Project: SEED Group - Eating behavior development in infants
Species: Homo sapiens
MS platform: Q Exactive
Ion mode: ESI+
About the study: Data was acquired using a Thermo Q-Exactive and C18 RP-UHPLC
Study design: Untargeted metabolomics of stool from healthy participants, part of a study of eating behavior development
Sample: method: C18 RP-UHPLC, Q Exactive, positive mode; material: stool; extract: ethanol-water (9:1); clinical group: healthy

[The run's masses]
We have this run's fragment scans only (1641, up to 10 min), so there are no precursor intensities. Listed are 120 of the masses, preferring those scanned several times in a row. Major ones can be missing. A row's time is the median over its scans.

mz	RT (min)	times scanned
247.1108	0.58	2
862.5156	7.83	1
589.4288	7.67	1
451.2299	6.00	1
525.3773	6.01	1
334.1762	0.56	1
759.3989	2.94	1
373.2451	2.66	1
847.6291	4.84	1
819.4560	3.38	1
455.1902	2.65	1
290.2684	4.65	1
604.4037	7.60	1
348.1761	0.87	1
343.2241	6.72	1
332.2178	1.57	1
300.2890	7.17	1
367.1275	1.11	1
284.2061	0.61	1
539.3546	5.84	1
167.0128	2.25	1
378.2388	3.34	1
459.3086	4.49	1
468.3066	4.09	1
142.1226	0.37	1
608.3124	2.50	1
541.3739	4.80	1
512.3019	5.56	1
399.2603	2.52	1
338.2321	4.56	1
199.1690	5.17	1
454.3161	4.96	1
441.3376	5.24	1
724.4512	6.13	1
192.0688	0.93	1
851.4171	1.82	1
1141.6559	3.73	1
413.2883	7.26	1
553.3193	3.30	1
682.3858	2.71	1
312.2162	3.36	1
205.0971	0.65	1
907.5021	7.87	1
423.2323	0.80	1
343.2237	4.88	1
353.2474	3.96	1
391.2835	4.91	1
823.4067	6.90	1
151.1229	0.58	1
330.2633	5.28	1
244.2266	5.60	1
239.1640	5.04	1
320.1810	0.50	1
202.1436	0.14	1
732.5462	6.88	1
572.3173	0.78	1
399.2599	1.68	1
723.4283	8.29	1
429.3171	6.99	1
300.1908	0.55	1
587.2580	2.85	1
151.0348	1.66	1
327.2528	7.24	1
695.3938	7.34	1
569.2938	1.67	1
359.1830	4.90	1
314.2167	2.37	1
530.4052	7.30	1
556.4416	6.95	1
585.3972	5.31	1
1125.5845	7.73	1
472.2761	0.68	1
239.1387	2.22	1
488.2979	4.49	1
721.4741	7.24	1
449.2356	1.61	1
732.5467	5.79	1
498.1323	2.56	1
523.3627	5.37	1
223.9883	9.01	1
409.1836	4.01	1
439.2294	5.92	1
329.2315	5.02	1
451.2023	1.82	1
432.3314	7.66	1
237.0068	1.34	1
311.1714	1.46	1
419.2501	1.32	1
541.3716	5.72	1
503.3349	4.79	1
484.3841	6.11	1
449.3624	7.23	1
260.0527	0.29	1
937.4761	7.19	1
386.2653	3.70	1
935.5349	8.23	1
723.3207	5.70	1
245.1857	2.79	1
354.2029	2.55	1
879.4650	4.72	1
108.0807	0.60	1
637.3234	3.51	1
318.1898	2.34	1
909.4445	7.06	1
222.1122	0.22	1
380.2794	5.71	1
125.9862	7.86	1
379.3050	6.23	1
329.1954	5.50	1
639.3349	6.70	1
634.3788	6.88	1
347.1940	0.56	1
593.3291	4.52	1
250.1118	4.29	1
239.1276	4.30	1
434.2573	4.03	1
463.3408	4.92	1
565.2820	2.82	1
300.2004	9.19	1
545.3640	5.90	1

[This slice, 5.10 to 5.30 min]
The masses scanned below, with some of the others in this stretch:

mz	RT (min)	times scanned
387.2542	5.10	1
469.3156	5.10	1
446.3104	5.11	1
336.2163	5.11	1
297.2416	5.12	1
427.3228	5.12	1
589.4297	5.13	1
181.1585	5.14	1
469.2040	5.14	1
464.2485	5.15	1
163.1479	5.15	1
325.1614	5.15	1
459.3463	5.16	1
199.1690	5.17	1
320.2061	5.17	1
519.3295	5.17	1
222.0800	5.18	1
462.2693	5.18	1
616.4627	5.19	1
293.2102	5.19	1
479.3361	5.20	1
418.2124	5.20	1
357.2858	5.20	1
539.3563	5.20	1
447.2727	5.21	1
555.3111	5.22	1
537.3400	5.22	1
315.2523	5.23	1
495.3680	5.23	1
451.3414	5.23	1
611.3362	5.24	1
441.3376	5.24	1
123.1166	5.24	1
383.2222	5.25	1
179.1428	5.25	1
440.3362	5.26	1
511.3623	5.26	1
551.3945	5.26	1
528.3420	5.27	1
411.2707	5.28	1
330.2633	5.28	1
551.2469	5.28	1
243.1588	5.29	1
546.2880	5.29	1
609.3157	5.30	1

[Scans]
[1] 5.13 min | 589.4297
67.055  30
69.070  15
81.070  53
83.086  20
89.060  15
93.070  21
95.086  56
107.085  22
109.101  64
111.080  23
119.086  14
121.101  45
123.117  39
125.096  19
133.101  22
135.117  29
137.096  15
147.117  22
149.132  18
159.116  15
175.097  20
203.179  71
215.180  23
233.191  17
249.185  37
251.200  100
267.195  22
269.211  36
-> By mass alone: 159.116 C12H15+, 149.132 C11H17+, 147.117 C11H15+, 137.096 C9H13O+, 135.117 C10H15+, 133.101 C10H13+, 125.096 C8H13O+, 123.117 C9H15+, 121.101 C9H13+, 119.086 C9H11+, 111.080 C7H11O+, 109.101 C8H13+, 107.085 C8H11+, 95.086 C7H11+, 93.070 C7H9+, 89.060 C4H9O2+, 83.086 C6H11+, 81.070 C6H9+, 69.070 C5H9+, 67.055 C5H7+. Commonly read as 89.060 (polyethylene glycol unit), though other structures fit. Formula: undetermined. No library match.

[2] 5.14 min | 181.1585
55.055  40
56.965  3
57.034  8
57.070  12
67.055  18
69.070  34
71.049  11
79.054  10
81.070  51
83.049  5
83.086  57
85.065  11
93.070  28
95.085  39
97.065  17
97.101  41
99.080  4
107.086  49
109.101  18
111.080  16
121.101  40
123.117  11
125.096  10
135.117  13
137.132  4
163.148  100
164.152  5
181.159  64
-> Composition C12H21O+; not identified further.
Peak formulas, by exact mass: m/z 55.055 C4H7+; m/z 57.034 C3H5O+; m/z 57.070 C4H9+; m/z 67.055 C5H7+; m/z 69.070 C5H9+; m/z 71.049 C4H7O+; m/z 79.054 C6H7+; m/z 81.070 C6H9+; m/z 83.049 C5H7O+; m/z 83.086 C6H11+; m/z 85.065 C5H9O+; m/z 93.070 C7H9+; m/z 95.085 C7H11+; m/z 97.065 C6H9O+; m/z 97.101 C7H13+; m/z 99.080 C6H11O+; m/z 107.086 C8H11+; m/z 109.101 C8H13+; m/z 111.080 C7H11O+; m/z 121.101 C9H13+; m/z 123.117 C9H15+; m/z 125.096 C8H13O+; m/z 135.117 C10H15+; m/z 137.132 C10H17+; m/z 163.148 C12H19+; m/z 181.159 C12H21O+ precursor

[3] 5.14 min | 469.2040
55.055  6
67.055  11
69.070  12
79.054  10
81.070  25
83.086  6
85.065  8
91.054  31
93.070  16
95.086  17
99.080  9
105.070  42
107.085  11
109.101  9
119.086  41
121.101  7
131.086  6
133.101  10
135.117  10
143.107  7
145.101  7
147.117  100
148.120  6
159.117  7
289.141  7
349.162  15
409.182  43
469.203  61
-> Likely formula C21H34O10 ([M+Na]+, ion C21H34NaO10+). Likely class: Carboxylic acids and derivatives.
Peak formulas, by exact mass: m/z 55.055 C4H7+; m/z 67.055 C5H7+; m/z 69.070 C5H9+; m/z 79.054 C6H7+; m/z 81.070 C6H9+; m/z 83.086 C6H11+; m/z 85.065 C5H9O+; m/z 91.054 C7H7+; m/z 93.070 C7H9+; m/z 95.086 C7H11+; m/z 99.080 C6H11O+; m/z 105.070 C8H9+; m/z 107.085 C8H11+; m/z 109.101 C8H13+; m/z 119.086 C9H11+; m/z 121.101 C9H13+; m/z 131.086 C10H11+; m/z 133.101 C10H13+; m/z 135.117 C10H15+; m/z 143.107 C8H15O2+; m/z 145.101 C11H13+; m/z 147.117 C11H15+; m/z 159.117 C12H15+; m/z 289.141 C15H22NaO4+; m/z 349.162 C17H26NaO6+; m/z 409.182 C19H30NaO8+; m/z 469.203 C21H34NaO10+ precursor

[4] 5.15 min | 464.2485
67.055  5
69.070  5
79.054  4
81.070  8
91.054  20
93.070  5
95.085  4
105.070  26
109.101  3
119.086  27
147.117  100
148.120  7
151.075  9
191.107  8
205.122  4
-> Elutes with scan 3, and together they fit one molecule, C21H34O10, as [M+Na]+ there and [M+NH4]+ here. The ion is then C21H38NO10+.
Peak formulas, by exact mass: m/z 67.055 C5H7+; m/z 69.070 C5H9+; m/z 81.070 C6H9+; m/z 91.054 C7H7+; m/z 93.070 C7H9+; m/z 95.085 C7H11+; m/z 105.070 C8H9+; m/z 119.086 C9H11+; m/z 147.117 C11H15+; m/z 151.075 C9H11O2+; m/z 191.107 C12H15O2+

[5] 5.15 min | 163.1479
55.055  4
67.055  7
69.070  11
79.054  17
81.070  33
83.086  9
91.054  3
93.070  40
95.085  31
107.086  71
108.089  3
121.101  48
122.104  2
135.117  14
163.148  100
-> Composition C12H19+; not identified further.
Peak formulas, by exact mass: m/z 55.055 C4H7+; m/z 67.055 C5H7+; m/z 69.070 C5H9+; m/z 79.054 C6H7+; m/z 81.070 C6H9+; m/z 83.086 C6H11+; m/z 93.070 C7H9+; m/z 95.085 C7H11+; m/z 107.086 C8H11+; m/z 121.101 C9H13+; m/z 135.117 C10H15+; m/z 163.148 C12H19+ precursor

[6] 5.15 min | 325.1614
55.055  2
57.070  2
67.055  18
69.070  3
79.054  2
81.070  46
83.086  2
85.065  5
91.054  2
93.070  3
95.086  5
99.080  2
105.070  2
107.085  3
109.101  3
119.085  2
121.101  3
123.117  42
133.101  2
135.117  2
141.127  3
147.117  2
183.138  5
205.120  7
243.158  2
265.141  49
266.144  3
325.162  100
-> Likely formula C15H26O6 ([M+Na]+, ion C15H26NaO6+). Likely class: Carboxylic acids and derivatives.
Peak formulas, by exact mass: m/z 55.055 C4H7+; m/z 57.070 C4H9+; m/z 67.055 C5H7+; m/z 69.070 C5H9+; m/z 79.054 C6H7+; m/z 81.070 C6H9+; m/z 83.086 C6H11+; m/z 85.065 C5H9O+; m/z 93.070 C7H9+; m/z 95.086 C7H11+; m/z 99.080 C6H11O+; m/z 105.070 C8H9+; m/z 107.085 C8H11+; m/z 109.101 C8H13+; m/z 119.085 C9H11+; m/z 121.101 C9H13+; m/z 123.117 C9H15+; m/z 141.127 C9H17O+; m/z 183.138 C11H19O2+; m/z 205.120 C11H18NaO2+; m/z 243.158 C11H24NaO4+; m/z 265.141 C13H22NaO4+; m/z 325.162 C15H26NaO6+ precursor
Candidates for C15H26O6 [M+Na]+, with the chance of each: (3,6-diacetyloxy-2,4-dimethylheptyl) acetate, CC(=O)OCC(C)C(OC(C)=O)C(C)CC(C)OC(C)=O, p=0.05; [(3R,4S,6R)-4,6-diacetyloxy-7-methyloctan-3-yl] acetate, CCC(OC(C)=O)C(CC(OC(C)=O)C(C)C)OC(C)=O, p=0.04; CCCCCC(OC(C)=O)C(CCOC(C)=O)OC(C)=O (in silico), p=0.03; none of these, p=0.88

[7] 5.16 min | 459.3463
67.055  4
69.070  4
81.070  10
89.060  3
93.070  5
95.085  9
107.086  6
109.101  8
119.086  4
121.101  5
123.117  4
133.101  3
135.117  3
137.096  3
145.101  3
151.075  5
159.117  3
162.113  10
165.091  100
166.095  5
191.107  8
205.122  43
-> Composition C29H47O4+; not identified further.
Peak formulas, by exact mass: m/z 69.070 C5H9+; m/z 81.070 C6H9+; m/z 93.070 C7H9+; m/z 95.085 C7H11+; m/z 107.086 C8H11+; m/z 109.101 C8H13+; m/z 119.086 C9H11+; m/z 121.101 C9H13+; m/z 151.075 C9H11O2+; m/z 165.091 C10H13O2+; m/z 191.107 C12H15O2+; m/z 205.122 C13H17O2+

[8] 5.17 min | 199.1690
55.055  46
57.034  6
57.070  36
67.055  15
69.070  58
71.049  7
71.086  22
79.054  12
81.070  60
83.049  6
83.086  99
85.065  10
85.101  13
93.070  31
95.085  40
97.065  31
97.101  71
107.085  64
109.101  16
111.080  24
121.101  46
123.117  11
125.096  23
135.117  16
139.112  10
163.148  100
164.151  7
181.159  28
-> Composition C12H23O2+; not identified further.
Peak formulas, by exact mass: m/z 55.055 C4H7+; m/z 57.034 C3H5O+; m/z 57.070 C4H9+; m/z 67.055 C5H7+; m/z 69.070 C5H9+; m/z 71.049 C4H7O+; m/z 71.086 C5H11+; m/z 79.054 C6H7+; m/z 81.070 C6H9+; m/z 83.049 C5H7O+; m/z 83.086 C6H11+; m/z 85.065 C5H9O+; m/z 85.101 C6H13+; m/z 93.070 C7H9+; m/z 95.085 C7H11+; m/z 97.065 C6H9O+; m/z 97.101 C7H13+; m/z 107.085 C8H11+; m/z 109.101 C8H13+; m/z 111.080 C7H11O+; m/z 121.101 C9H13+; m/z 123.117 C9H15+; m/z 125.096 C8H13O+; m/z 135.117 C10H15+; m/z 139.112 C9H15O+; m/z 163.148 C12H19+; m/z 181.159 C12H21O+
Candidates, with the chance of each: 5-Dodecanolide, CCCCCCCC1CCCC(=O)O1 as [M+H]+, p=0.09; 3-hydroxylauric acid, CCCCCCCCCC(O)CC(=O)O as [M+H-H2O]+, p=0.06; 12-Hydroxy lauric acid, O=C(O)CCCCCCCCCCCO as [M+H-H2O]+, p=0.04; none of these, p=0.81

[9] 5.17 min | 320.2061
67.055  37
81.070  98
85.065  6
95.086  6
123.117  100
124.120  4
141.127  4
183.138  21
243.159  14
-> Appears at about the same time as scan 6, and the two masses fit one molecule, C15H26O6, as [M+Na]+ there and [M+NH4]+ here. So this ion is probably C15H30NO6+.
Peak formulas, by exact mass: m/z 67.055 C5H7+; m/z 81.070 C6H9+; m/z 85.065 C5H9O+; m/z 95.086 C7H11+; m/z 123.117 C9H15+; m/z 141.127 C9H17O+; m/z 183.138 C11H19O2+; m/z 243.159 C13H23O4+
Candidates for C15H26O6 [M+NH4]+, with the chance of each: 2,2-bis(acetyloxymethyl)heptyl acetate, CCCCCC(COC(C)=O)(COC(C)=O)COC(C)=O, p=0.32; (6,7-diacetyloxy-5-ethylheptyl) acetate, CCC(CCCCOC(C)=O)C(COC(C)=O)OC(C)=O, p=0.04; CCCCCCC(OC(C)=O)C(COC(C)=O)OC(C)=O (in silico), p=0.04; none of these, p=0.60

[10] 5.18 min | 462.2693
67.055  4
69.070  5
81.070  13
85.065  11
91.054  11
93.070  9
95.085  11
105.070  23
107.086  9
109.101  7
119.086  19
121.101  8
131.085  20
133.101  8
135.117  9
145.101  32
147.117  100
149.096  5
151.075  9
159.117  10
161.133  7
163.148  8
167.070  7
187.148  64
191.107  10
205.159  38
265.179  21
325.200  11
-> Likely formula C22H36O9 ([M+NH4]+, ion C22H40NO9+). Likely class: Carboxylic acids and derivatives.
Peak formulas, by exact mass: m/z 67.055 C5H7+; m/z 69.070 C5H9+; m/z 81.070 C6H9+; m/z 85.065 C5H9O+; m/z 91.054 C7H7+; m/z 93.070 C7H9+; m/z 95.085 C7H11+; m/z 105.070 C8H9+; m/z 107.086 C8H11+; m/z 109.101 C8H13+; m/z 119.086 C9H11+; m/z 121.101 C9H13+; m/z 131.085 C10H11+; m/z 133.101 C10H13+; m/z 135.117 C10H15+; m/z 145.101 C11H13+; m/z 147.117 C11H15+; m/z 149.096 C10H13O+; m/z 151.075 C9H11O2+; m/z 159.117 C12H15+; m/z 161.133 C12H17+; m/z 163.148 C12H19+; m/z 167.070 C9H11O3+; m/z 187.148 C14H19+; m/z 191.107 C12H15O2+; m/z 205.159 C14H21O+; m/z 265.179 C16H25O3+; m/z 325.200 C18H29O5+

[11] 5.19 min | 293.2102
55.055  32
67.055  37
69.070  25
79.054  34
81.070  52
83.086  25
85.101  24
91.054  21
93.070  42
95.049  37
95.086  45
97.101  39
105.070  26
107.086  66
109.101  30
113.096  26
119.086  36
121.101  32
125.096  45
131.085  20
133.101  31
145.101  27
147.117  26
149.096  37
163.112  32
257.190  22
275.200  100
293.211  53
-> Composition C18H29O3+; not identified further. Likely class: Fatty Acyls.
Peak formulas, by exact mass: m/z 55.055 C4H7+; m/z 67.055 C5H7+; m/z 69.070 C5H9+; m/z 79.054 C6H7+; m/z 81.070 C6H9+; m/z 83.086 C6H11+; m/z 85.101 C6H13+; m/z 91.054 C7H7+; m/z 93.070 C7H9+; m/z 95.049 C6H7O+; m/z 95.086 C7H11+; m/z 97.101 C7H13+; m/z 105.070 C8H9+; m/z 107.086 C8H11+; m/z 109.101 C8H13+; m/z 113.096 C7H13O+; m/z 119.086 C9H11+; m/z 121.101 C9H13+; m/z 125.096 C8H13O+; m/z 131.085 C10H11+; m/z 133.101 C10H13+; m/z 145.101 C11H13+; m/z 147.117 C11H15+; m/z 149.096 C10H13O+; m/z 163.112 C11H15O+; m/z 257.190 C18H25O+; m/z 275.200 C18H27O2+; m/z 293.211 C18H29O3+ precursor

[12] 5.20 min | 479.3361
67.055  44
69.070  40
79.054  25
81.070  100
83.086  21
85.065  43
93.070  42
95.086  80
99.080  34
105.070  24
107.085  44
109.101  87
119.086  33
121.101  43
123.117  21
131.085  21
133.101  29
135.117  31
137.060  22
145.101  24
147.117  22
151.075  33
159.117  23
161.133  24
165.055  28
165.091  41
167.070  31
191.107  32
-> Likely formula C28H46O6 ([M+H]+, ion C28H47O6+).
Peak formulas, by exact mass: m/z 67.055 C5H7+; m/z 69.070 C5H9+; m/z 79.054 C6H7+; m/z 81.070 C6H9+; m/z 83.086 C6H11+; m/z 85.065 C5H9O+; m/z 93.070 C7H9+; m/z 95.086 C7H11+; m/z 99.080 C6H11O+; m/z 105.070 C8H9+; m/z 107.085 C8H11+; m/z 109.101 C8H13+; m/z 119.086 C9H11+; m/z 121.101 C9H13+; m/z 123.117 C9H15+; m/z 131.085 C10H11+; m/z 133.101 C10H13+; m/z 135.117 C10H15+; m/z 137.060 C8H9O2+; m/z 145.101 C11H13+; m/z 147.117 C11H15+; m/z 151.075 C9H11O2+; m/z 159.117 C12H15+; m/z 161.133 C12H17+; m/z 165.055 C9H9O3+; m/z 165.091 C10H13O2+; m/z 167.070 C9H11O3+; m/z 191.107 C12H15O2+

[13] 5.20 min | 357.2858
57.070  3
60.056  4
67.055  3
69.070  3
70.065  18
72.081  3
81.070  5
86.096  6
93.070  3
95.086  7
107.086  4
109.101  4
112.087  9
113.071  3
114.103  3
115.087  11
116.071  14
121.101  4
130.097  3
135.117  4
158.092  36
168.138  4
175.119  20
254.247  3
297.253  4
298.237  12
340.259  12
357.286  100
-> [M+H]+ of Arg-C12:0 (C18H36N4O3); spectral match. CCCCCCCCCCCC(=O)NC(CCCNC(=N)N)C(=O)O Chain isomers are possible. Belongs to Organic acids and derivatives > Carboxylic acids and derivatives.
Peak formulas, by exact mass: m/z 57.070 C4H9+; m/z 67.055 C5H7+; m/z 70.065 C4H8N+; m/z 72.081 C4H10N+; m/z 81.070 C6H9+; m/z 93.070 C7H9+; m/z 95.086 C7H11+; m/z 107.086 C8H11+; m/z 109.101 C8H13+; m/z 112.087 C5H10N3+; m/z 113.071 C5H9N2O+; m/z 114.103 C5H12N3+; m/z 115.087 C5H11N2O+; m/z 116.071 C5H10NO2+; m/z 121.101 C9H13+; m/z 130.097 C5H12N3O+; m/z 135.117 C10H15+; m/z 158.092 C6H12N3O2+; m/z 175.119 C6H15N4O2+; m/z 254.247 C16H32NO+; m/z 297.253 C17H33N2O2+; m/z 298.237 C17H32NO3+; m/z 340.259 C18H34N3O3+; m/z 357.286 C18H37N4O3+ precursor

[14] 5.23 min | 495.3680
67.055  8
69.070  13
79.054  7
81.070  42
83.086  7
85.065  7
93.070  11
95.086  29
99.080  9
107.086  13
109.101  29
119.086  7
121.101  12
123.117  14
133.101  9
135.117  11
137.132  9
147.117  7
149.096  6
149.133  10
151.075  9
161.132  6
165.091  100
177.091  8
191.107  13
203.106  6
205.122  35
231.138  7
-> Likely formula C29H50O6 ([M+H]+, ion C29H51O6+). Likely class: Prenol lipids.
Peak formulas, by exact mass: m/z 67.055 C5H7+; m/z 69.070 C5H9+; m/z 79.054 C6H7+; m/z 81.070 C6H9+; m/z 83.086 C6H11+; m/z 85.065 C5H9O+; m/z 93.070 C7H9+; m/z 95.086 C7H11+; m/z 99.080 C6H11O+; m/z 107.086 C8H11+; m/z 109.101 C8H13+; m/z 119.086 C9H11+; m/z 121.101 C9H13+; m/z 123.117 C9H15+; m/z 133.101 C10H13+; m/z 135.117 C10H15+; m/z 137.132 C10H17+; m/z 147.117 C11H15+; m/z 149.096 C10H13O+; m/z 149.133 C11H17+; m/z 151.075 C9H11O2+; m/z 161.132 C12H17+; m/z 165.091 C10H13O2+; m/z 177.091 C11H13O2+; m/z 191.107 C12H15O2+; m/z 203.106 C13H15O2+; m/z 205.122 C13H17O2+; m/z 231.138 C15H19O2+

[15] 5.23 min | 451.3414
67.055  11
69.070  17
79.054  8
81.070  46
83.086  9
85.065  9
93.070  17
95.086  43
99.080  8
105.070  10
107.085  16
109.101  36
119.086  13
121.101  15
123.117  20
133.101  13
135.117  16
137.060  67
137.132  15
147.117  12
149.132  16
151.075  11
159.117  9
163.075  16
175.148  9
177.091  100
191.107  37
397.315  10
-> Best ion formula, uncertain: C27H47O5+.
Peak formulas, by exact mass: m/z 67.055 C5H7+; m/z 69.070 C5H9+; m/z 79.054 C6H7+; m/z 81.070 C6H9+; m/z 83.086 C6H11+; m/z 85.065 C5H9O+; m/z 93.070 C7H9+; m/z 95.086 C7H11+; m/z 99.080 C6H11O+; m/z 105.070 C8H9+; m/z 107.085 C8H11+; m/z 109.101 C8H13+; m/z 119.086 C9H11+; m/z 121.101 C9H13+; m/z 123.117 C9H15+; m/z 133.101 C10H13+; m/z 135.117 C10H15+; m/z 137.060 C8H9O2+; m/z 137.132 C10H17+; m/z 147.117 C11H15+; m/z 149.132 C11H17+; m/z 151.075 C9H11O2+; m/z 159.117 C12H15+; m/z 163.075 C10H11O2+; m/z 175.148 C13H19+; m/z 177.091 C11H13O2+; m/z 191.107 C12H15O2+

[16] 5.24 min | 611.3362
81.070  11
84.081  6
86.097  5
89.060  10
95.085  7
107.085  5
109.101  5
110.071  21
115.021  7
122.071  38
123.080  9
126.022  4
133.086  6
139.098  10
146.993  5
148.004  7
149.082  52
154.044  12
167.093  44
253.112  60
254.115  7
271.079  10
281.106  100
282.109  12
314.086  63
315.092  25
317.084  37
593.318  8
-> By mass alone: 149.082 C7H9N4+, 139.098 C6H11N4+, 133.086 C6H13O3+, 122.071 C6H8N3+, 110.071 C5H8N3+, 109.101 C8H13+, 95.085 C7H11+, 89.060 C4H9O2+, 84.081 C5H10N+, 81.070 C6H9+. Commonly read as 110.071 (histidine immonium), though other structures fit. Formula: undetermined. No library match.

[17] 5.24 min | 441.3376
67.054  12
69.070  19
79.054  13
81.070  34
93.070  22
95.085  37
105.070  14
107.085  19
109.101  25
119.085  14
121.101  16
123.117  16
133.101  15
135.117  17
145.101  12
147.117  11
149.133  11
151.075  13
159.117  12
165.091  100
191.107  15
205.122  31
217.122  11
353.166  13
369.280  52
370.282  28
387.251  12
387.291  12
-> [M+H]+ of C29H44O3; a weak lead is 13'-hydroxy-alpha-tocotrienol, CC(=CCCC(C)=CCCC(C)=CCCC1(C)CCc2c(C)c(O)c(C)c(C)c2O1)CO or something close to it. Likely class: Prenol lipids.
Peak formulas, by exact mass: m/z 67.054 C5H7+; m/z 69.070 C5H9+; m/z 79.054 C6H7+; m/z 81.070 C6H9+; m/z 93.070 C7H9+; m/z 95.085 C7H11+; m/z 105.070 C8H9+; m/z 107.085 C8H11+; m/z 109.101 C8H13+; m/z 119.085 C9H11+; m/z 121.101 C9H13+; m/z 123.117 C9H15+; m/z 133.101 C10H13+; m/z 135.117 C10H15+; m/z 145.101 C11H13+; m/z 147.117 C11H15+; m/z 149.133 C11H17+; m/z 151.075 C9H11O2+; m/z 159.117 C12H15+; m/z 165.091 C10H13O2+; m/z 191.107 C12H15O2+; m/z 205.122 C13H17O2+; m/z 217.122 C14H17O2+; m/z 369.280 C25H37O2+; m/z 387.291 C25H39O3+
Candidates for C29H44O3 [M+H]+, with the chance of each: 13'-hydroxy-alpha-tocotrienol, CC(=CCCC(C)=CCCC(C)=CCCC1(C)CCc2c(C)c(O)c(C)c(C)c2O1)CO, p=0.34; Vatiquinone, CC(C)=CCCC(C)=CCCC(C)=CCCC(C)(O)CCC1=C(C)C(=O)C(C)=C(C)C1=O, p=0.06; none of these, p=0.60

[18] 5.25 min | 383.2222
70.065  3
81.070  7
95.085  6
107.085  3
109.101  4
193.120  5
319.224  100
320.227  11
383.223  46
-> By mass alone: 95.085 C7H11+, 81.070 C6H9+. Formula: undetermined. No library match.

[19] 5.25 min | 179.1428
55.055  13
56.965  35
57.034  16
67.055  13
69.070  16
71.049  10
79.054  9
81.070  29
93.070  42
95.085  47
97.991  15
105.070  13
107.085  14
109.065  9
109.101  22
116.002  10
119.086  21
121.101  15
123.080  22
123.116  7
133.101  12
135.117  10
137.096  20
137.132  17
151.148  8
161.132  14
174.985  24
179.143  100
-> Composition C12H19O+; not identified further.
Peak formulas, by exact mass: m/z 55.055 C4H7+; m/z 57.034 C3H5O+; m/z 67.055 C5H7+; m/z 69.070 C5H9+; m/z 71.049 C4H7O+; m/z 79.054 C6H7+; m/z 81.070 C6H9+; m/z 93.070 C7H9+; m/z 95.085 C7H11+; m/z 105.070 C8H9+; m/z 107.085 C8H11+; m/z 109.065 C7H9O+; m/z 109.101 C8H13+; m/z 119.086 C9H11+; m/z 121.101 C9H13+; m/z 123.080 C8H11O+; m/z 123.116 C9H15+; m/z 133.101 C10H13+; m/z 135.117 C10H15+; m/z 137.096 C9H13O+; m/z 137.132 C10H17+; m/z 151.148 C11H19+; m/z 161.132 C12H17+; m/z 179.143 C12H19O+ precursor

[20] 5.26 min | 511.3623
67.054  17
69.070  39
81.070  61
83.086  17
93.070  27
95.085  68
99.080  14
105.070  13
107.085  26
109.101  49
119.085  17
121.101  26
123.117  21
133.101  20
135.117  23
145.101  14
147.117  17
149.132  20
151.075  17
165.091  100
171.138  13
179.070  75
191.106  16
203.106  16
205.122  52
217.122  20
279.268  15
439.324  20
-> Likely formula C29H50O7 ([M+H]+, ion C29H51O7+).
Peak formulas, by exact mass: m/z 67.054 C5H7+; m/z 69.070 C5H9+; m/z 81.070 C6H9+; m/z 83.086 C6H11+; m/z 93.070 C7H9+; m/z 95.085 C7H11+; m/z 99.080 C6H11O+; m/z 105.070 C8H9+; m/z 107.085 C8H11+; m/z 109.101 C8H13+; m/z 119.085 C9H11+; m/z 121.101 C9H13+; m/z 123.117 C9H15+; m/z 133.101 C10H13+; m/z 135.117 C10H15+; m/z 145.101 C11H13+; m/z 147.117 C11H15+; m/z 149.132 C11H17+; m/z 151.075 C9H11O2+; m/z 165.091 C10H13O2+; m/z 171.138 C10H19O2+; m/z 179.070 C10H11O3+; m/z 191.106 C12H15O2+; m/z 203.106 C13H15O2+; m/z 205.122 C13H17O2+; m/z 217.122 C14H17O2+; m/z 279.268 C19H35O+
Candidates for C29H50O7 [M+H]+, with the chance of each: CC1=C(C)C(=O)C(CCC(C)(O)CCCC(C)(O)CCCC(C)(O)CCC(O)C(C)(C)O)=C(C)C1=O (in silico), p=0.12; none of these, p=0.88

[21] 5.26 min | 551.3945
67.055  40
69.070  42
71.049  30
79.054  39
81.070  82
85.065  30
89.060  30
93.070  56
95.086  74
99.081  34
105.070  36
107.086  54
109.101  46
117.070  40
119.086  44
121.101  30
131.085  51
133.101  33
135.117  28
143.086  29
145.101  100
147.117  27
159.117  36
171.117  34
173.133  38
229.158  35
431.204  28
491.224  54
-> Likely formula C32H54O7 ([M+H]+, ion C32H55O7+).
Peak formulas, by exact mass: m/z 67.055 C5H7+; m/z 69.070 C5H9+; m/z 71.049 C4H7O+; m/z 79.054 C6H7+; m/z 81.070 C6H9+; m/z 85.065 C5H9O+; m/z 93.070 C7H9+; m/z 95.086 C7H11+; m/z 99.081 C6H11O+; m/z 105.070 C8H9+; m/z 107.086 C8H11+; m/z 109.101 C8H13+; m/z 117.070 C9H9+; m/z 119.086 C9H11+; m/z 121.101 C9H13+; m/z 131.085 C10H11+; m/z 133.101 C10H13+; m/z 135.117 C10H15+; m/z 143.086 C11H11+; m/z 145.101 C11H13+; m/z 147.117 C11H15+; m/z 159.117 C12H15+; m/z 171.117 C13H15+; m/z 173.133 C13H17+; m/z 229.158 C16H21O+

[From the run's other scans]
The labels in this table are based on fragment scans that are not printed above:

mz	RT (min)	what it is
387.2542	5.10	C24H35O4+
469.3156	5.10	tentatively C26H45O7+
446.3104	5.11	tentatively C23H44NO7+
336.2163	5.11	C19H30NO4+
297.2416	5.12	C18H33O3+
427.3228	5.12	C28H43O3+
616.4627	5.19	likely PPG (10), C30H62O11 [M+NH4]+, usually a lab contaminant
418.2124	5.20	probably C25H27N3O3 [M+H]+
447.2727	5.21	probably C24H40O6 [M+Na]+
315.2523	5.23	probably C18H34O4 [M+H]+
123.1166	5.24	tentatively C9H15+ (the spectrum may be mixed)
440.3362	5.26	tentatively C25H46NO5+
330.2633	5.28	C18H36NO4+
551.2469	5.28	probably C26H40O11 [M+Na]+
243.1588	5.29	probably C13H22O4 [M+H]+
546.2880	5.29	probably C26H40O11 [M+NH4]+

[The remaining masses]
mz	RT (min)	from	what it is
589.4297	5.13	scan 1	no label
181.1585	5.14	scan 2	C12H21O+
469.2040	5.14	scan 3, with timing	probably [M+Na]+ of the molecule that gives 464.2485 (C21H34O10)
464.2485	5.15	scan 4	probably C21H34O10 [M+NH4]+
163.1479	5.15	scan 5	C12H19+
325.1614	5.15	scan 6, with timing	probably [M+Na]+ of the molecule that gives 320.2061 (C15H26O6)
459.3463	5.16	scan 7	C29H47O4+
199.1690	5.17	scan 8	C12H23O2+
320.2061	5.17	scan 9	probably C15H26O6 [M+NH4]+
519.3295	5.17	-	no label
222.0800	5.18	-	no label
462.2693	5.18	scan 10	probably C22H36O9 [M+NH4]+
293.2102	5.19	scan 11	C18H29O3+
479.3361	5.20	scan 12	probably C28H46O6 [M+H]+
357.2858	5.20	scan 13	putatively Arg-C12:0 or an isomer, C18H36N4O3 [M+H]+
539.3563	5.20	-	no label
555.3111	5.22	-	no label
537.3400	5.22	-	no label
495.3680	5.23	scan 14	probably C29H50O6 [M+H]+
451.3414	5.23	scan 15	tentatively C27H47O5+
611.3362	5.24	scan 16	no label
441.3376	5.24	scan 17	tentatively 13'-hydroxy-alpha-tocotrienol or an isomer, C29H44O3 [M+H]+
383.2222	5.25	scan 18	no label
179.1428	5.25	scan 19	C12H19O+
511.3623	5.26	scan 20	probably C29H50O7 [M+H]+
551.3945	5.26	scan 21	probably C32H54O7 [M+H]+
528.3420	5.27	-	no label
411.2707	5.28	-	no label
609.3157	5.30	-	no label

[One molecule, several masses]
- At 5.15 min, 2 masses probably come from one molecule, C21H34O10: 464.2485 [M+NH4]+ and 469.2040 [M+Na]+.
- At 5.17 min, 2 masses probably come from one molecule, C15H26O6: 320.2061 [M+NH4]+ and 325.1614 [M+Na]+.